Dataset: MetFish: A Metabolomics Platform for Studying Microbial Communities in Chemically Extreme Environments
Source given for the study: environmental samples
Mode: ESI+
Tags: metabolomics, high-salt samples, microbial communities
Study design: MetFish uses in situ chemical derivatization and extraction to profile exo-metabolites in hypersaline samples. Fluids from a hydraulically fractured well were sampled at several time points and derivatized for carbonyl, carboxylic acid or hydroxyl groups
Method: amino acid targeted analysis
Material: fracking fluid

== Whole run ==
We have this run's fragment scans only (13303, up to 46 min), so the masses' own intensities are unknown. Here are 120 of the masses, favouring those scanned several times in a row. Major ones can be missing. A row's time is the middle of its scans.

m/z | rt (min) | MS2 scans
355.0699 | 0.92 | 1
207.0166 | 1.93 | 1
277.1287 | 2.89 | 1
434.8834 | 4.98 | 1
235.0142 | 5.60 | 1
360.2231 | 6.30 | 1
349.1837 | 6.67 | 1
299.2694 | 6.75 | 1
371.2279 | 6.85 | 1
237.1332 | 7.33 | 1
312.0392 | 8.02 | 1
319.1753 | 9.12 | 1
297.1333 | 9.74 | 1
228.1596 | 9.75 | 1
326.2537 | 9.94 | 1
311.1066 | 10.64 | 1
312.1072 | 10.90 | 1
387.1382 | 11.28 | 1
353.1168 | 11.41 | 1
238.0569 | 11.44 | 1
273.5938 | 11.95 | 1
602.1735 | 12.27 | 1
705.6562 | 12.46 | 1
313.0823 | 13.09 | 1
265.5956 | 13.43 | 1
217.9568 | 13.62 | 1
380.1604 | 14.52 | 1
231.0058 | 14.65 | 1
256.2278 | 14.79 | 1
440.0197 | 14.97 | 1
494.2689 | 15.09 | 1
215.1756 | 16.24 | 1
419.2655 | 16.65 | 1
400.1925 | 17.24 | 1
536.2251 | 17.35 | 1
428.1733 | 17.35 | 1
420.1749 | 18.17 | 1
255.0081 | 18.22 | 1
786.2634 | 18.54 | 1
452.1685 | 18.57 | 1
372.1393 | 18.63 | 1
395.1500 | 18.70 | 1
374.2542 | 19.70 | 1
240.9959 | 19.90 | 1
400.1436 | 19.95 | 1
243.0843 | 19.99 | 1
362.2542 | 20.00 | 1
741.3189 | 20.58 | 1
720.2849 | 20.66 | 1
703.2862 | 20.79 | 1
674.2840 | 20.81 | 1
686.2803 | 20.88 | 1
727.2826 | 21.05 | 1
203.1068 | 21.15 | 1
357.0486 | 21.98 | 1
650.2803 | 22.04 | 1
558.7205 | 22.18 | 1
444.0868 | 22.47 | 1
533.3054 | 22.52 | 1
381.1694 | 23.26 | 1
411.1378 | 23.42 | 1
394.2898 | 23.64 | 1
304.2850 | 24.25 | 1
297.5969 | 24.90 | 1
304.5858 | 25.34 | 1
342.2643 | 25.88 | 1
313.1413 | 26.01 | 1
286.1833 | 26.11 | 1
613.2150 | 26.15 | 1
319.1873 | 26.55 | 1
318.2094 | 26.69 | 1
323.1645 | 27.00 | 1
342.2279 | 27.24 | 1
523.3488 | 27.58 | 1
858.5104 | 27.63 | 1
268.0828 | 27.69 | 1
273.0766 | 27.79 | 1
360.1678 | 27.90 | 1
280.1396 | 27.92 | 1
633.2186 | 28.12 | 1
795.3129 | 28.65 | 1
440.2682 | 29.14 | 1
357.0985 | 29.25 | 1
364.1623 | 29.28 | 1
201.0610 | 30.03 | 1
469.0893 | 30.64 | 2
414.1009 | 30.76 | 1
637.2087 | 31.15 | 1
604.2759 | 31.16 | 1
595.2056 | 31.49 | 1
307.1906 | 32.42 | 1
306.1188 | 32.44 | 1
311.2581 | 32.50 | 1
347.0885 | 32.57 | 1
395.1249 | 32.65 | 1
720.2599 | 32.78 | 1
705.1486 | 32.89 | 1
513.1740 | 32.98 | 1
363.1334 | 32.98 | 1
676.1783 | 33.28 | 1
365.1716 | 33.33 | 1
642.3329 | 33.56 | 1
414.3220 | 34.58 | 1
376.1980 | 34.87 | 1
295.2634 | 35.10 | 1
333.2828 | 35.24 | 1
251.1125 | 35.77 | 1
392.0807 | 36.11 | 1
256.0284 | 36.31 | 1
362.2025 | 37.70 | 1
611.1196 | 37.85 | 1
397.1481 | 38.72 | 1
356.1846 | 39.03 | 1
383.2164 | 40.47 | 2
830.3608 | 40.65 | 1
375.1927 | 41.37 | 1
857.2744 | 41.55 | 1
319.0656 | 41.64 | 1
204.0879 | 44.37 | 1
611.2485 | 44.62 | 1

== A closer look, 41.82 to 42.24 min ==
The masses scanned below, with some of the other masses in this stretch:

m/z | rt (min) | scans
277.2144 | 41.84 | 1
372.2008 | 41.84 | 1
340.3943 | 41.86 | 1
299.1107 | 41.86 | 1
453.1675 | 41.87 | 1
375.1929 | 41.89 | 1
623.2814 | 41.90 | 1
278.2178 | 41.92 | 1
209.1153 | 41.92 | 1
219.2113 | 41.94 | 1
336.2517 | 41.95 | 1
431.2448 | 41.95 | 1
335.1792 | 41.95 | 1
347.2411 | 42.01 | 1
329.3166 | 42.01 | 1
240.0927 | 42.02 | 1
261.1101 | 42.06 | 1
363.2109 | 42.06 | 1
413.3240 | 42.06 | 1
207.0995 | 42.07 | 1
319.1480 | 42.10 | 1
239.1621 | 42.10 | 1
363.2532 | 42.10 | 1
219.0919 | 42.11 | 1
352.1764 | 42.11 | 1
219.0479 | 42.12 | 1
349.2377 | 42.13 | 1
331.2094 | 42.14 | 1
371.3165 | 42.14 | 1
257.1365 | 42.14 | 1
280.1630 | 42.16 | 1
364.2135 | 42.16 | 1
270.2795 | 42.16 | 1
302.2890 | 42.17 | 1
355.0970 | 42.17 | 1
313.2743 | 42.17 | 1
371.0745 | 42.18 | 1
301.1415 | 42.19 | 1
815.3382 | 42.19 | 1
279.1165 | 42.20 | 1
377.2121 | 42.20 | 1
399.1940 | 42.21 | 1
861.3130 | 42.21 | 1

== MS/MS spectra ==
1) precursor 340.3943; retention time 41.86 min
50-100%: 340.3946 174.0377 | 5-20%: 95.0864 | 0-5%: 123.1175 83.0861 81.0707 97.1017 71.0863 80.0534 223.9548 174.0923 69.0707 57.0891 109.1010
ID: Fragments with one fitting formula: 123.1175 C9H15+, 95.0864 C7H11+, 83.0861 C6H11+.

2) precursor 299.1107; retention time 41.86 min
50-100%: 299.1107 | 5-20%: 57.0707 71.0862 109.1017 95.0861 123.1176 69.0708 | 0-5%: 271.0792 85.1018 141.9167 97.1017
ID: Ion formula probably C12H20NaO7+. This spectrum alone may not be enough to confirm it. Confidence 0.74.
Assigned peaks: 299.1107: precursor; 271.0792: C10H16NaO7+; 123.1176: C9H15+; 109.1017: C8H13+; 97.1017: C7H13+; 95.0861: C7H11+; 85.1018: C6H13+; 71.0862: C5H11+; 69.0708: C5H9+; 57.0707: C4H9+
Ranked candidates for C12H20O7 [M+Na]+: Triethyl citrate, CCOC(=O)CC(O)(CC(=O)OCC)C(=O)OCC 31%; other 69%

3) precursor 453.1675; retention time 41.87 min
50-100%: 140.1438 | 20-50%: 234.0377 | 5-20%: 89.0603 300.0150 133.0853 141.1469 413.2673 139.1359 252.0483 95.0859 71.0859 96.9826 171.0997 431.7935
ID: Fragments with one fitting formula: 140.1438 C9H18N+, 95.0859 C7H11+, 89.0603 C4H9O2+, 71.0859 C5H11+.

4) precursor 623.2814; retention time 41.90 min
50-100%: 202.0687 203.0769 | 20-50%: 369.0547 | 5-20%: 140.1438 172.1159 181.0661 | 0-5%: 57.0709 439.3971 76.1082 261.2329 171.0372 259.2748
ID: C32H40FN6O4S+ fits the precursor's mass; [M+H]+ of C32H39FN6O4S. Structure not assigned.
Assigned peaks: 369.0547: C16H11N5O4S+•; 203.0769: C7H12FN4S+; 202.0687: C12H12NS+; 172.1159: C9H18NS+; 140.1438: C9H18N+; 57.0709: C4H9+

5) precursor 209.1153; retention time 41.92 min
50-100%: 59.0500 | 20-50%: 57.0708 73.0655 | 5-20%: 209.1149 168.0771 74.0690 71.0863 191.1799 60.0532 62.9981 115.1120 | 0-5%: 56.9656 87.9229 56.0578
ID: Fragments with one fitting formula: 168.0771 C7H10N3O2+, 73.0655 C4H9O+, 71.0863 C5H11+, 59.0500 C3H7O+, 57.0708 C4H9+. Candidate ion formulas, none certain: C10H18NaO3+ 0.10.

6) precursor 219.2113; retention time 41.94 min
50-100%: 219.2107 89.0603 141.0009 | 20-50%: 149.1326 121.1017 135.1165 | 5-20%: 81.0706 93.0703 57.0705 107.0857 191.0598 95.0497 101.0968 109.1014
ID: Ion formula probably C16H27+. Confidence 0.69.
Assigned peaks: 219.2107: precursor; 149.1326: C11H17+; 135.1165: C10H15+; 121.1017: C9H13+; 109.1014: C8H13+; 107.0857: C8H11+; 93.0703: C7H9+; 81.0706: C6H9+; 57.0705: C4H9+

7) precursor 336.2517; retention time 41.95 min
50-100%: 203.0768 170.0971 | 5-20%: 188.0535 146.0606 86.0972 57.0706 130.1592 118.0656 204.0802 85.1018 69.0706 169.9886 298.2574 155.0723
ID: Fragments with one fitting formula: 130.1592 C8H20N+, 118.0656 C8H8N+, 86.0972 C5H12N+, 85.1018 C6H13+, 69.0706 C5H9+, 57.0706 C4H9+.

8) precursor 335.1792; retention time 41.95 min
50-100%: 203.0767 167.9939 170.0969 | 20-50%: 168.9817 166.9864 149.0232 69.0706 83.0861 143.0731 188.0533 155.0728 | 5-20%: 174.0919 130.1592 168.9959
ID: Ion formula probably C18H27N2O2S+. Confidence 0.57.
Assigned peaks: 203.0767: C12H13NS+•; 188.0533: C11H10NS+; 155.0728: C11H9N+•; 143.0731: C10H9N+•; 130.1592: C8H20N+; 83.0861: C6H11+; 69.0706: C5H9+

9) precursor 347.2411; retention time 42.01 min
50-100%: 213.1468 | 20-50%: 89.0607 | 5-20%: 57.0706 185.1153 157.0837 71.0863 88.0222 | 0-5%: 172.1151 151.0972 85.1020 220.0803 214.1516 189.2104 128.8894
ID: Fragments with one fitting formula: 89.0607 C4H9O2+, 71.0863 C5H11+, 57.0706 C4H9+.

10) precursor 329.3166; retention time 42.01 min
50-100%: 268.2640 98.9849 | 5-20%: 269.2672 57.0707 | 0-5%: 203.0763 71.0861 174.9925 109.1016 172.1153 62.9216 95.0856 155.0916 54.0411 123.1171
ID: [M+H]+ of C19H40N2O2; a weak lead is N,N-dimethyl-3-(tetradecanoylamino)propan-1-amine oxide, CCCCCCCCCCCCCC(=O)NCCC[N+](C)(C)[O-] or something close to it. Confidence 0.55. Likely class: Fatty Acyls.
Assigned peaks: 268.2640: C17H34NO+; 109.1016: C8H13+; 71.0861: C5H11+; 57.0707: C4H9+

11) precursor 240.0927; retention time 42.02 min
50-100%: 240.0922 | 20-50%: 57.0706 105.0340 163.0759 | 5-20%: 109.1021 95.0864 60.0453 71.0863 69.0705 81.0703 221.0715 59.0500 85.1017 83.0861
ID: Fragments with one fitting formula: 109.1021 C8H13+, 95.0864 C7H11+, 71.0863 C5H11+, 60.0453 C2H6NO+, 59.0500 C3H7O+, 57.0706 C4H9+.

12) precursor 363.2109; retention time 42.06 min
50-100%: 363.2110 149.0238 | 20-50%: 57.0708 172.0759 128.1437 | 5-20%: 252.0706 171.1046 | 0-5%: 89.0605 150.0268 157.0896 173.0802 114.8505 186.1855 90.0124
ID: Fragments with one fitting formula: 128.1437 C8H18N+, 89.0605 C4H9O2+, 57.0708 C4H9+.

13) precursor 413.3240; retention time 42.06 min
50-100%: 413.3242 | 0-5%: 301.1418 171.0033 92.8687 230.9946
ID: Ion formula C22H46NaO5+; adduct and structure open. Another ion of the same compound would help confirm this.

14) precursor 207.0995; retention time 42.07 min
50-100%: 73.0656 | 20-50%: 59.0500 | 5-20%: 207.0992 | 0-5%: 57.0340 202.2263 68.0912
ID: Fragments with one fitting formula: 73.0656 C4H9O+, 59.0500 C3H7O+.

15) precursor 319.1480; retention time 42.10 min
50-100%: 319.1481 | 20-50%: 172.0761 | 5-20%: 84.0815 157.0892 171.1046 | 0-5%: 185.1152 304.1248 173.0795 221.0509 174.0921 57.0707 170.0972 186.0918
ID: Likely N,N-dimethyl-5-piperidin-1-ylsulfonylnaphthalen-1-amine, CN(C)c1cccc2c(S(=O)(=O)N3CCCCC3)cccc12 (C17H22N2O2S, [M+H]+). Confidence 0.73.
Assigned peaks: 319.1481: precursor; 172.0761: C11H10NO+; 157.0892: C11H11N+•; 84.0815: C5H10N+ tetrahydropyridinium (piperidine type)
Ranked candidates for C17H22N2O2S [M+H]+: N,N-dimethyl-5-piperidin-1-ylsulfonylnaphthalen-1-amine, CN(C)c1cccc2c(S(=O)(=O)N3CCCCC3)cccc12 73%; other 27%

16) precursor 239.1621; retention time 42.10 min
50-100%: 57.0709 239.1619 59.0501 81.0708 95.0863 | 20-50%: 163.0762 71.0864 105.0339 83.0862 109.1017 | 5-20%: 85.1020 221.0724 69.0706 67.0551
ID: Ion formula probably C12H24NaO3+. This spectrum alone may not be enough to confirm it. Confidence 0.62.
Assigned peaks: 239.1619: precursor; 109.1017: C8H13+; 95.0863: C7H11+; 85.1020: C6H13+; 83.0862: C6H11+; 81.0708: C6H9+; 71.0864: C5H11+; 69.0706: C5H9+; 67.0551: C5H7+; 59.0501: C3H7O+; 57.0709: C4H9+

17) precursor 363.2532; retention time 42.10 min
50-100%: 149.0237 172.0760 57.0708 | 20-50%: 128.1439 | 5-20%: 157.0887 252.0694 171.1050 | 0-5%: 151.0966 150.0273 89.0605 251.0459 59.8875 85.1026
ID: Ion C22H35O4+, likely [M+H]+ of C22H34O4; structure open. Confidence 0.81. Likely class: Benzene and substituted derivatives.
Assigned peaks: 151.0966: C6H15O4+; 149.0237: C8H5O3+; 57.0708: C4H9+
Ranked candidates for C22H34O4 [M+H]+: Diisoheptyl phthalate, CC(C)CCCCOC(=O)c1ccccc1C(=O)OCCCCC(C)C 21%; Diheptyl phthalate, CCCCCCCOC(=O)c1ccccc1C(=O)OCCCCCCC 17%; other 62%

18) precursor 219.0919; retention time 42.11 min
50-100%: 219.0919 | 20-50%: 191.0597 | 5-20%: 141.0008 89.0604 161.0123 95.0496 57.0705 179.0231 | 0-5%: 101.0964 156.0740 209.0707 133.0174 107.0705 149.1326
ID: Fragments with one fitting formula: 89.0604 C4H9O2+, 57.0705 C4H9+.

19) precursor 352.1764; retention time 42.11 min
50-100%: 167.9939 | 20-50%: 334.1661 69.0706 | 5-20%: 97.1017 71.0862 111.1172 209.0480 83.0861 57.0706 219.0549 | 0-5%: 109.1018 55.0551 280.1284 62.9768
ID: [M+H]+ of C19H29NOS2; a weak lead is 1-(1,3-benzothiazol-2-ylsulfanyl)dodecan-2-ol, CCCCCCCCCCC(O)CSc1nc2ccccc2s1 or something close to it. Confidence 0.53.
Assigned peaks: 334.1661: C19H28NS2+; 167.9939: C7H6NS2+; 111.1172: C8H15+; 109.1018: C8H13+; 97.1017: C7H13+; 83.0861: C6H11+; 71.0862: C5H11+; 69.0706: C5H9+; 57.0706: C4H9+; 55.0551: C4H7+
Ranked candidates for C19H29NOS2 [M+H]+: 1-(1,3-benzothiazol-2-ylsulfanyl)dodecan-2-ol, CCCCCCCCCCC(O)CSc1nc2ccccc2s1 33%; CCCCCCCCCC(C)(O)CSc1nc2ccccc2s1 (in silico) 3%; other 64%

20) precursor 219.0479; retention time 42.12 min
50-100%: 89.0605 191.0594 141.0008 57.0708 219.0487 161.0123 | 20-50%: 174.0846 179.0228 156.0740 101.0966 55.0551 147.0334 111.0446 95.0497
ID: Ion formula probably C12H11O2S+. This spectrum alone may not be enough to confirm it.

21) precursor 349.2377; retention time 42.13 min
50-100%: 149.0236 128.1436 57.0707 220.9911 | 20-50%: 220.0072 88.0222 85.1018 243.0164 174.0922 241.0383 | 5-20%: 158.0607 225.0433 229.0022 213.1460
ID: Ion formula C21H33O4+; adduct and structure open.

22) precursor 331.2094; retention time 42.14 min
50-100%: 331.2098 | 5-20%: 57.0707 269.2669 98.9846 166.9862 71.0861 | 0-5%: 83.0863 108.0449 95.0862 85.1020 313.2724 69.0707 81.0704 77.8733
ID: Fragments with one fitting formula: 108.0449 C6H6NO+, 95.0862 C7H11+, 85.1020 C6H13+, 83.0863 C6H11+, 81.0704 C6H9+, 71.0861 C5H11+, 69.0707 C5H9+, 57.0707 C4H9+.

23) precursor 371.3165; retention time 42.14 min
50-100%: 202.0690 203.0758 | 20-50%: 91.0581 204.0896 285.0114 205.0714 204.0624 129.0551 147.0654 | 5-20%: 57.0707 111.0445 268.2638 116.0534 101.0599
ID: Ion formula C22H43O4+; adduct and structure open. A better scan would help confirm this. Some main peaks are unassigned, so the spectrum may be mixed.

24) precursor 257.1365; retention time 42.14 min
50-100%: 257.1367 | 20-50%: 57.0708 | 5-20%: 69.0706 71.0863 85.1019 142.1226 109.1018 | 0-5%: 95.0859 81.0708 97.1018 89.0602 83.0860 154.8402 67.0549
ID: Fragments with one fitting formula: 97.1018 C7H13+, 95.0859 C7H11+, 89.0602 C4H9O2+, 85.1019 C6H13+, 83.0860 C6H11+, 81.0708 C6H9+, 71.0863 C5H11+, 69.0706 C5H9+, 67.0549 C5H7+, 57.0708 C4H9+.

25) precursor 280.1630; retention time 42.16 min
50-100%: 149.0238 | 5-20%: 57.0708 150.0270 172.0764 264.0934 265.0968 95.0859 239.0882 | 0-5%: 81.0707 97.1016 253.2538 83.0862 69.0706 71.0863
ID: Ion C16H23O4+, likely [M+H]+ of C16H22O4; structure open. Confidence 0.75. Likely class: Benzene and substituted derivatives. The selected precursor is its M+1 isotope peak.

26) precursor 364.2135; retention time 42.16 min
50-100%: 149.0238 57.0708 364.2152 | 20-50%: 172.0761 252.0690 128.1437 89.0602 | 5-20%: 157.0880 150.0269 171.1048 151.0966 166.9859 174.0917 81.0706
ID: Fragments with one fitting formula: 128.1437 C8H18N+, 89.0602 C4H9O2+, 81.0706 C6H9+, 57.0708 C4H9+. Candidate ion formulas, none certain: C20H30NO5+ 0.40.

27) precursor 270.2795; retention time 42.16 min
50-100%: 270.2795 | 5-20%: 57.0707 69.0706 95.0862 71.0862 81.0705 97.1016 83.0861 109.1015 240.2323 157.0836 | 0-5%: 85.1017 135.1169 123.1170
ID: Ion formula C17H36NO+; adduct and structure open. Confidence 0.97.
Assigned peaks: 270.2795: precursor; 135.1169: C10H15+; 123.1170: C9H15+; 109.1015: C8H13+; 97.1016: C7H13+; 95.0862: C7H11+; 85.1017: C6H13+; 83.0861: C6H11+; 81.0705: C6H9+; 71.0862: C5H11+; 69.0706: C5H9+; 57.0707: C4H9+

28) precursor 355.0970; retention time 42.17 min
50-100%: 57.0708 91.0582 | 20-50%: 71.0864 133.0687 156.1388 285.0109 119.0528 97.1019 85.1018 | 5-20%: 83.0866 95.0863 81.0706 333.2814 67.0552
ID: Fragments with one fitting formula: 97.1019 C7H13+, 95.0863 C7H11+, 85.1018 C6H13+, 83.0866 C6H11+, 81.0706 C6H9+, 71.0864 C5H11+, 67.0552 C5H7+, 57.0708 C4H9+. Candidate ion formulas, none certain: C15H19N2O6S+ 0.14.

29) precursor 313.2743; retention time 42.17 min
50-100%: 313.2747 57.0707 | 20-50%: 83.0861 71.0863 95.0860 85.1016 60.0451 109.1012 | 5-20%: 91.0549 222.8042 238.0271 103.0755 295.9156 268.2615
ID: Ion formula C19H37O3+; adduct and structure open. Confidence 0.98.
Assigned peaks: 313.2747: precursor; 109.1012: C8H13+; 103.0755: C5H11O2+; 95.0860: C7H11+; 91.0549: C7H7+; 85.1016: C6H13+; 83.0861: C6H11+; 71.0863: C5H11+; 57.0707: C4H9+

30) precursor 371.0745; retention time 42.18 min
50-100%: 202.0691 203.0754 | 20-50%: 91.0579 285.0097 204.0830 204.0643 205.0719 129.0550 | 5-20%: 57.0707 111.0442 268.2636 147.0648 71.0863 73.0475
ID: Fragments with one fitting formula: 71.0863 C5H11+, 57.0707 C4H9+.

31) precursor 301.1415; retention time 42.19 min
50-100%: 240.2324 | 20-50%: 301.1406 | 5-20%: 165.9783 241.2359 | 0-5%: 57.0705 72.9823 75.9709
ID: Ion formula C16H22NaO4+; adduct and structure open. Another ion of the same compound would help confirm this.

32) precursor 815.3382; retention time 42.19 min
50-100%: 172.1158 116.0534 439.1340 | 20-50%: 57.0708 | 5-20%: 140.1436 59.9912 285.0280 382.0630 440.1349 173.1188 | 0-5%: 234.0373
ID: Fragments with one fitting formula: 140.1436 C9H18N+, 57.0708 C4H9+.

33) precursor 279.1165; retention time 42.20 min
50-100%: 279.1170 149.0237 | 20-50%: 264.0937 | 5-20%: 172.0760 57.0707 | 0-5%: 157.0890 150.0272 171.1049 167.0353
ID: Ion C14H19N2O2S+, likely [M+H]+ of C14H18N2O2S; structure open.

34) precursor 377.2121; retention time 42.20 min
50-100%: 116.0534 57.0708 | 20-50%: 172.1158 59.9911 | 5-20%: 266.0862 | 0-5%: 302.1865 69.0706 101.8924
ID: Ion formula probably C18H37N2S3+. Confidence 0.67.
Assigned peaks: 172.1158: C9H18NS+; 116.0534: C5H10NS+; 59.9911: CH2NS+; 57.0708: C4H9+

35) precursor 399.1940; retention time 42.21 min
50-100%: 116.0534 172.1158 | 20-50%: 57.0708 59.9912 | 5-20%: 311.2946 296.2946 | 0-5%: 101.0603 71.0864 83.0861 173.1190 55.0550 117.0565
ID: Ion formula probably C18H36N2NaS3+. Confidence 0.59.
Assigned peaks: 172.1158: C9H18NS+; 116.0534: C5H10NS+; 71.0864: C5H11+; 59.9912: CH2NS+; 57.0708: C4H9+
Ranked candidates for C18H36N2S3 [M+Na]+: dibutylcarbamothioyl N,N-dibutylcarbamodithioate, CCCCN(CCCC)C(=S)SC(=S)N(CCCC)CCCC 26%; other 74%

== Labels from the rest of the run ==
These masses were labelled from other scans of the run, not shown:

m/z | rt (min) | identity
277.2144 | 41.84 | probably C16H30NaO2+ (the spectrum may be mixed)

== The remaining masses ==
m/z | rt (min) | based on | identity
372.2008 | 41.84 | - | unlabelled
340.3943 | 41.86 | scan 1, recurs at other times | unlabelled (perhaps background, or a peak's tail)
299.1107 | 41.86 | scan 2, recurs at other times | tentatively C12H20NaO7+ (perhaps background, or a peak's tail)
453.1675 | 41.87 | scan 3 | unlabelled
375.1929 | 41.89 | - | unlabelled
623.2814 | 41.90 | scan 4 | probably C32H39FN6O4S [M+H]+
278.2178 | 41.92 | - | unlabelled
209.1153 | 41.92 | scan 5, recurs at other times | unlabelled (perhaps background, or a peak's tail)
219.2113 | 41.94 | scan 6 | tentatively C16H27+
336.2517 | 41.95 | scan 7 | unlabelled
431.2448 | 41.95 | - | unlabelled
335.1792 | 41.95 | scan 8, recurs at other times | tentatively C18H27N2O2S+ (perhaps background, or a peak's tail)
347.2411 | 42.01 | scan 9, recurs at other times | unlabelled (perhaps background, or a peak's tail)
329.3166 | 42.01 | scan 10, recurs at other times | tentatively N,N-dimethyl-3-(tetradecanoylamino)propan-1-amine oxide or an isomer, C19H40N2O2 [M+H]+, usually a lab contaminant (perhaps background, or a peak's tail)
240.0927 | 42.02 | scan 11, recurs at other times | unlabelled (perhaps background, or a peak's tail)
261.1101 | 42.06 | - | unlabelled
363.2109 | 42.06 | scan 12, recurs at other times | unlabelled (perhaps background, or a peak's tail)
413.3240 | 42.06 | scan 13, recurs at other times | probably C22H46NaO5+ (perhaps background, or a peak's tail)
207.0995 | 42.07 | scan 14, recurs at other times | unlabelled (perhaps background, or a peak's tail)
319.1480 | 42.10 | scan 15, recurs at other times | likely N,N-dimethyl-5-piperidin-1-ylsulfonylnaphthalen-1-amine, C17H22N2O2S [M+H]+ (perhaps background, or a peak's tail)
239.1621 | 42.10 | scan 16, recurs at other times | tentatively C12H24NaO3+ (perhaps background, or a peak's tail)
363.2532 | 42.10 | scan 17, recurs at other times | probably C22H34O4 [M+H]+ (perhaps background, or a peak's tail)
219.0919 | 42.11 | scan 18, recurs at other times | unlabelled (perhaps background, or a peak's tail)
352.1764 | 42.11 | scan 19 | tentatively 1-(1,3-benzothiazol-2-ylsulfanyl)dodecan-2-ol or an isomer, C19H29NOS2 [M+H]+
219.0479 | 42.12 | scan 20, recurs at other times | tentatively C12H11O2S+ (perhaps background, or a peak's tail)
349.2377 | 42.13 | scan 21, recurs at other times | probably C21H33O4+ (perhaps background, or a peak's tail)
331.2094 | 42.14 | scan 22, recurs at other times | unlabelled (perhaps background, or a peak's tail)
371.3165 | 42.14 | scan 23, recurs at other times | probably C22H43O4+ (the spectrum may be mixed) (perhaps background, or a peak's tail)
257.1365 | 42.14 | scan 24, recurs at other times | unlabelled (perhaps background, or a peak's tail)
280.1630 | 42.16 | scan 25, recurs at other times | perhaps an isotope peak of C16H23O4+ (perhaps background, or a peak's tail)
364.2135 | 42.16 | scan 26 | unlabelled
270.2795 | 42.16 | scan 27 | C17H36NO+
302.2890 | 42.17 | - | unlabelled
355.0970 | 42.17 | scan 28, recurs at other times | unlabelled (perhaps background, or a peak's tail)
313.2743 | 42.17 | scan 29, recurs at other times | C19H37O3+ (perhaps background, or a peak's tail)
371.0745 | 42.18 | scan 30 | unlabelled
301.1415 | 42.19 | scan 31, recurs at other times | probably C16H22NaO4+ (perhaps background, or a peak's tail)
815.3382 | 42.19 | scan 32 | unlabelled
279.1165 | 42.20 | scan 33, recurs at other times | probably C14H18N2O2S [M+H]+ (perhaps background, or a peak's tail)
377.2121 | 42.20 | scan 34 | tentatively C18H37N2S3+
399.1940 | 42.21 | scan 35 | tentatively C18H36N2NaS3+
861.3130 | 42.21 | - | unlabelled